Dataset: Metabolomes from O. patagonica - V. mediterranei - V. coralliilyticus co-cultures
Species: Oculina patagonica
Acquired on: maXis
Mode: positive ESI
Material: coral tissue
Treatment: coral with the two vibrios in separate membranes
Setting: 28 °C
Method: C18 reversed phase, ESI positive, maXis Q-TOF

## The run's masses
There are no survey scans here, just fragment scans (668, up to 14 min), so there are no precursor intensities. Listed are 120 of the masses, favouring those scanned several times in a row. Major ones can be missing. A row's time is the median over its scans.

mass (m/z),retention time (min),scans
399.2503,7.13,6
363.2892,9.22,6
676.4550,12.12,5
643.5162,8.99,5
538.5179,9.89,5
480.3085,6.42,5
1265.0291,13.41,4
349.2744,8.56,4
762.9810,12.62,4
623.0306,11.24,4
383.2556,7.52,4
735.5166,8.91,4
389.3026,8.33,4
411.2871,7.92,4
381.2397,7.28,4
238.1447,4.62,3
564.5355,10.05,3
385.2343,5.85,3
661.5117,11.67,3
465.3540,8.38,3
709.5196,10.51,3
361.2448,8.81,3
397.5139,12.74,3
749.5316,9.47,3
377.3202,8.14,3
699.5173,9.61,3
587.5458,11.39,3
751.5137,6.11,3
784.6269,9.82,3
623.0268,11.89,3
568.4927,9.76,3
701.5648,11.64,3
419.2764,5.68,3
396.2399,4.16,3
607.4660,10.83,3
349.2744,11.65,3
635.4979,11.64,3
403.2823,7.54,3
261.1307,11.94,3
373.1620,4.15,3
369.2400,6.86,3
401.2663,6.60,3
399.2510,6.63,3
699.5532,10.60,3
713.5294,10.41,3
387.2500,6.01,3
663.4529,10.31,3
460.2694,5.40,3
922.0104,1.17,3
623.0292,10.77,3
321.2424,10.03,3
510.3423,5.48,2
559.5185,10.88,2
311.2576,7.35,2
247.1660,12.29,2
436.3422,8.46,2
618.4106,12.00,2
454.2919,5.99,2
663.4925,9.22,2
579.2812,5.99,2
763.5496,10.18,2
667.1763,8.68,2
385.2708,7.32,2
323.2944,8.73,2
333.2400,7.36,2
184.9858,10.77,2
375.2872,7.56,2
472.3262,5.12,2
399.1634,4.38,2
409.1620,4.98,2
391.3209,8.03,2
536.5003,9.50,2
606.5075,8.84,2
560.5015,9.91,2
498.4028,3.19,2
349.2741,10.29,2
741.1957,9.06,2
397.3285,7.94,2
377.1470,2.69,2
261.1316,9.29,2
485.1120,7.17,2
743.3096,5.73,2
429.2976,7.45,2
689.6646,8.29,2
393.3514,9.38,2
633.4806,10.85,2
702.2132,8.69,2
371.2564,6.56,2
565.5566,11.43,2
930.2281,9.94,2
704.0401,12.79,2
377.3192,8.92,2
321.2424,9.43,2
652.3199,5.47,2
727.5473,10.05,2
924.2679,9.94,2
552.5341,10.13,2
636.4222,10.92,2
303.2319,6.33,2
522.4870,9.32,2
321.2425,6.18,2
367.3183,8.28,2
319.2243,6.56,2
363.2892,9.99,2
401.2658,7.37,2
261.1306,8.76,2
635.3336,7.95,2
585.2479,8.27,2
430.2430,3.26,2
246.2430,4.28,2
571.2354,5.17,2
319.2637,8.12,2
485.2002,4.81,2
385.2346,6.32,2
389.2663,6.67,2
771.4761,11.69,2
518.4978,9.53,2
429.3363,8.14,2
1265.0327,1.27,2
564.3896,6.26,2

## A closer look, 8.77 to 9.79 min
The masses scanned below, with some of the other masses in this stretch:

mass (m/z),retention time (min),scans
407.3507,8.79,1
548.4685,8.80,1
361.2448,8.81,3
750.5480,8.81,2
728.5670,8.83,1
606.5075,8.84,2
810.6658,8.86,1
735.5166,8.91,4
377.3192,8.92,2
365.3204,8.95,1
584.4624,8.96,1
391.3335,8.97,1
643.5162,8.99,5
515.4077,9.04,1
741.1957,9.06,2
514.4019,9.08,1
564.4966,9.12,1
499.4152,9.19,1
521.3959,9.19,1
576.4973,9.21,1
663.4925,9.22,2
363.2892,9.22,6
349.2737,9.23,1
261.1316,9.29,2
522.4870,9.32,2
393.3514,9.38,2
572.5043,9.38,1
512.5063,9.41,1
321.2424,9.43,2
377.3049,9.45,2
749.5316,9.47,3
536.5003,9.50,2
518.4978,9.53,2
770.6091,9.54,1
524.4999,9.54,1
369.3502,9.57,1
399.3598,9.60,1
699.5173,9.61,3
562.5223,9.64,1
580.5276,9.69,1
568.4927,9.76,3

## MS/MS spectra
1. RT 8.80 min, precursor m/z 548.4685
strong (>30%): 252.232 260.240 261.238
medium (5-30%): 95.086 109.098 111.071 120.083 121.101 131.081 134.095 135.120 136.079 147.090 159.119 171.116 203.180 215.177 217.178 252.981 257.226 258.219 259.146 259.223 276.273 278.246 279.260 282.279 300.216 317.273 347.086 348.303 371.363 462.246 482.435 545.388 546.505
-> Ion formula probably C34H62NO4+. Much of the strong signal is not assigned to this ion.

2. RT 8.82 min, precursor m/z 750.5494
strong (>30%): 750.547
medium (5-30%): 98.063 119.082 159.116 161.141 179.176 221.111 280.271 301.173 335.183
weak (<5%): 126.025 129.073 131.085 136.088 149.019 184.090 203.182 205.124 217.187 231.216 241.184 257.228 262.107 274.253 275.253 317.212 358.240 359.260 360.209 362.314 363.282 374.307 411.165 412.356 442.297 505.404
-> Probably HexCer 35:2;O3, C41H77NO9, as [M+Na]+. Another ion of the same compound would help confirm this.
Fragment ions: 131.085: C10H11+; 205.124: C13H17O2+; 257.228: C19H29+; 317.212: C20H29O3+; 358.240: C22H32NO3+; 359.260: C23H35O3+; 374.307: C24H40NO2+; 750.547: C41H77NNaO9+ (precursor)

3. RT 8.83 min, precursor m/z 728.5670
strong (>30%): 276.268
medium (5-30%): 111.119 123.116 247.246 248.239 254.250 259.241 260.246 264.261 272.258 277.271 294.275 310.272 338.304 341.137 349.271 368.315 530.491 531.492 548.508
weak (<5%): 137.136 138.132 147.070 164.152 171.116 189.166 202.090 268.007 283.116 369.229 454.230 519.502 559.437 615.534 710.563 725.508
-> Elutes with scan 2, and the two masses fit one molecule, C41H77NO9, as [M+Na]+ there and [M+H]+ here. Lipid HexCer 35:2;O3 (C41H77NO9, [M+H]+); chains and positions are not fixed.
Fragment ions: 123.116: C9H15+; 171.116: C13H15+; 248.239: C17H30N+; 254.250: C16H32NO+; 259.241: C19H31+; 272.258: C16H34NO2+; 276.268: C19H34N+; 283.116: C14H19O6+; 338.304: C21H40NO2+; 349.271: C22H37O3+; 368.315: C22H42NO3+; 530.491: C35H64NO2+; 531.492: C39H63+; 548.508: C35H66NO3+; 615.534: C40H71O4+

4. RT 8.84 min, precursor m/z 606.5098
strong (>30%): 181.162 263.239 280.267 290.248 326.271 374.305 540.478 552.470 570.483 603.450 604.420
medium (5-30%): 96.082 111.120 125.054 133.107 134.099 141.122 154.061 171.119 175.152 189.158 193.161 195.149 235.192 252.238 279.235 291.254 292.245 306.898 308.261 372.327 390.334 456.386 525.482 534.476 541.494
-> Ion formula probably C37H68NO5+. A better scan would help confirm this.

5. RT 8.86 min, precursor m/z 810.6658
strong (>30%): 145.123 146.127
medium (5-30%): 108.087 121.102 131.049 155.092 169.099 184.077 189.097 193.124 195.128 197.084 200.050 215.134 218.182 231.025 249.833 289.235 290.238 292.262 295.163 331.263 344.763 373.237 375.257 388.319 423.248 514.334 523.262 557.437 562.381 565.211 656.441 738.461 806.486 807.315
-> Small ions: 145.123 C8H17O2+, 121.102 C9H13+. No formula scored well. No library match.

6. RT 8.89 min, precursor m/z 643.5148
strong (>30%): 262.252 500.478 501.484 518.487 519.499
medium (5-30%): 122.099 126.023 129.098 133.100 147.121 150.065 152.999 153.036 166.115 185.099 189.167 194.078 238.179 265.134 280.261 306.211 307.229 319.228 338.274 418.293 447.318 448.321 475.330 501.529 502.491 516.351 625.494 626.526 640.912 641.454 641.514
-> Ion formula probably C36H72N2O5P+. A better scan would help confirm this.

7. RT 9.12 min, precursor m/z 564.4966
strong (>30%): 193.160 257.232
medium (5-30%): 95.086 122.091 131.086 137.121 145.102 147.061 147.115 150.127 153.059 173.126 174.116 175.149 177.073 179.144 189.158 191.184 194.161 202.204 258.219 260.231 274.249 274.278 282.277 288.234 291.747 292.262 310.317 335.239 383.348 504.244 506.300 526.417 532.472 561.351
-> Mass differences fit CH4O to 532.472. Small ions: 145.102 C11H13+, 131.086 C10H11+, 95.086 C7H11+. No formula scored well. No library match.

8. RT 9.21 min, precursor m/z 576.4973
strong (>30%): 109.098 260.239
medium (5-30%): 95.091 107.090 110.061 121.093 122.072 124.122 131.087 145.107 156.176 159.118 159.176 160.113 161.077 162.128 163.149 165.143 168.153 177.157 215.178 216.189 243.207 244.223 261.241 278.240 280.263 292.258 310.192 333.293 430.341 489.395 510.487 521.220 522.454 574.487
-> Ion formula probably C36H66NO4+.

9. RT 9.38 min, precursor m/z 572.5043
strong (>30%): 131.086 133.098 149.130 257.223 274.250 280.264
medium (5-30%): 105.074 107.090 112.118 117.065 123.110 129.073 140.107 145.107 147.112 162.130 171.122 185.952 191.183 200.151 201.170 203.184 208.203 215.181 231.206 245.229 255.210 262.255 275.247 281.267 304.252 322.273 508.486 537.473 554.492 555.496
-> Mass differences fit H2O to 554.492. Small ions: 147.112 C6H15N2O2+, 145.107 C5H13N4O+, 131.086 C10H11+, 117.065 C4H9N2O2+. No formula scored well. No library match.

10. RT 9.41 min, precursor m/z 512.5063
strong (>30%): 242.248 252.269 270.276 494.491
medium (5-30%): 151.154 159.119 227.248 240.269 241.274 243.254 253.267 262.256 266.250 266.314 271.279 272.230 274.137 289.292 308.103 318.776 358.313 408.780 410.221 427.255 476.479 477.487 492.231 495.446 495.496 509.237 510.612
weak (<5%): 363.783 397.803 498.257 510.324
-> Likely formula C32H65NO3 ([M+H]+, ion C32H66NO3+). Likely class: Sphingolipids. A better scan would help confirm this.
Fragment ions: 240.269: C16H34N+; 242.248: C15H32NO+; 252.269: C17H34N+; 266.250: C17H32NO+; 476.479: C32H62NO+ loss of 2 H2O; 494.491: C32H64NO2+ loss of H2O

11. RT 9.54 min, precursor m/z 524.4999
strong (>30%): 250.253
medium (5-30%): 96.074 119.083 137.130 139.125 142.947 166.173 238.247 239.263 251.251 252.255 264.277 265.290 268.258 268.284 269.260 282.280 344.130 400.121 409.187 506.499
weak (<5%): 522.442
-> Probably Cer 33:1;O2, C33H65NO3, as [M+H]+.
Fragment ions: 250.253: C17H32N+; 265.290: C19H37+; 282.280: C18H36NO+

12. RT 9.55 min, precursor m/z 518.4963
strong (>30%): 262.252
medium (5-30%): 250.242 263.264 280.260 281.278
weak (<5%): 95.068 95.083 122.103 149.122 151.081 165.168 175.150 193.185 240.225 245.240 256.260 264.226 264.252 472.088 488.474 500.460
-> Ion formula probably C34H64NO2+.
Fragment ions: 262.252: C18H32N+

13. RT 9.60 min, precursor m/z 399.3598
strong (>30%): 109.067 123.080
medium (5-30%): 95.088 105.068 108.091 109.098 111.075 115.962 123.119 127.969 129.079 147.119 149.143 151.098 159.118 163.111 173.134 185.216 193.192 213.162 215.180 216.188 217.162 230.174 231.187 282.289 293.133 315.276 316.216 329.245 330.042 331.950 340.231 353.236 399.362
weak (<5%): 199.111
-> Ion formula probably C28H47O+. A better scan would help confirm this. Much of the strong signal is not assigned to this ion.

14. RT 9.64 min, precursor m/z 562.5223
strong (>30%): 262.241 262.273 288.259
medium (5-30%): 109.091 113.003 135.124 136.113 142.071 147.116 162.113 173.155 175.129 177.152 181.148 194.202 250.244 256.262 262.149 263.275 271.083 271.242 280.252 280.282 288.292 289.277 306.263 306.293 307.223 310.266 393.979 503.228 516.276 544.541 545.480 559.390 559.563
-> Ion formula probably C36H68NO3+. A better scan would help confirm this. Much of the strong signal is not assigned to this ion.

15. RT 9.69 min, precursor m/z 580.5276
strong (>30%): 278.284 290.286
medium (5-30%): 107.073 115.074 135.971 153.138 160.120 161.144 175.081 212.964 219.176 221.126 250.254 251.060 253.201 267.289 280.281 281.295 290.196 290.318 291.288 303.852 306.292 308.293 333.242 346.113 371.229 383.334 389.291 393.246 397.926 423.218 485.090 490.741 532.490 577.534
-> Ion formula probably C36H70NO4+. Much of the strong signal is not assigned to this ion.

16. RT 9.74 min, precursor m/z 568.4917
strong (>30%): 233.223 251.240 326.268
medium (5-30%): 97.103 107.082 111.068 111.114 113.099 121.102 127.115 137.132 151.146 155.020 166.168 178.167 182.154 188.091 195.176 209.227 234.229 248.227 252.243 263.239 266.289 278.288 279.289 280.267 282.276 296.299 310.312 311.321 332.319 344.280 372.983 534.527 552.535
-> Ion formula probably C34H66NO5+. Much of the strong signal is not assigned to this ion.

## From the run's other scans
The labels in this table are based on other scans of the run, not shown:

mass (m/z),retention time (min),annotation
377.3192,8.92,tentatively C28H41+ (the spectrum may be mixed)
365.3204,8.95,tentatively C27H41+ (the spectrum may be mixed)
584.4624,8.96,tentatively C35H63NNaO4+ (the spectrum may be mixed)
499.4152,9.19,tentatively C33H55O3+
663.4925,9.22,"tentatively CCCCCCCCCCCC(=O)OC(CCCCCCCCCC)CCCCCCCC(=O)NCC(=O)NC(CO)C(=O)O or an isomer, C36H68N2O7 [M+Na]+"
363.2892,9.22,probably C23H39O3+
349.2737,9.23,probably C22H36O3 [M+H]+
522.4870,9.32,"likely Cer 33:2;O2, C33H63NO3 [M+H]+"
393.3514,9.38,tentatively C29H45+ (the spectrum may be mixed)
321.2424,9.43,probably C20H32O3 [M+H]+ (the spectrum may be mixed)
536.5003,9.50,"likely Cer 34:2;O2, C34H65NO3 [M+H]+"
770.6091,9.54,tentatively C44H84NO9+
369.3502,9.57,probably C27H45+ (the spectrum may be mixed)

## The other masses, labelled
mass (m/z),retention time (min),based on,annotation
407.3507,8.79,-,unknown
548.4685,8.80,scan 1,tentatively C34H62NO4+ (the spectrum may be mixed)
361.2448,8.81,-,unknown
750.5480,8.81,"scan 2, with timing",probably [M+Na]+ of the molecule that gives 728.5670 (HexCer 35:2;O3)
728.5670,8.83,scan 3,"HexCer 35:2;O3, C41H77NO9 [M+H]+"
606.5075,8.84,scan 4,tentatively C37H68NO5+
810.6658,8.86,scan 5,unknown
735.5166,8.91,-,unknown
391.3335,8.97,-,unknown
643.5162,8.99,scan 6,tentatively C36H72N2O5P+
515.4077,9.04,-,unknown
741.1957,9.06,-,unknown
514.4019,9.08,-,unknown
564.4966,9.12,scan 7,unknown
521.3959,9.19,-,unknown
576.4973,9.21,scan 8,tentatively C36H66NO4+
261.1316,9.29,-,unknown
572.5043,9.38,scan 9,unknown
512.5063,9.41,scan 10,probably C32H65NO3 [M+H]+
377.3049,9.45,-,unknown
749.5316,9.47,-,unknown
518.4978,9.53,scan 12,tentatively C34H64NO2+
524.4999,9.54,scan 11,"likely Cer 33:1;O2, C33H65NO3 [M+H]+"
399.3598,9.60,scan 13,tentatively C28H47O+ (the spectrum may be mixed)
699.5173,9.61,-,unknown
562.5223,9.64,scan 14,tentatively C36H68NO3+ (the spectrum may be mixed)
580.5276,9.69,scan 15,tentatively C36H70NO4+ (the spectrum may be mixed)
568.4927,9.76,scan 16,tentatively C34H66NO5+ (the spectrum may be mixed)

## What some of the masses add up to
- At 8.83 min, 2 masses probably come from one molecule, HexCer 35:2;O3 (C41H77NO9): 728.5670 [M+H]+ and 750.5480 [M+Na]+.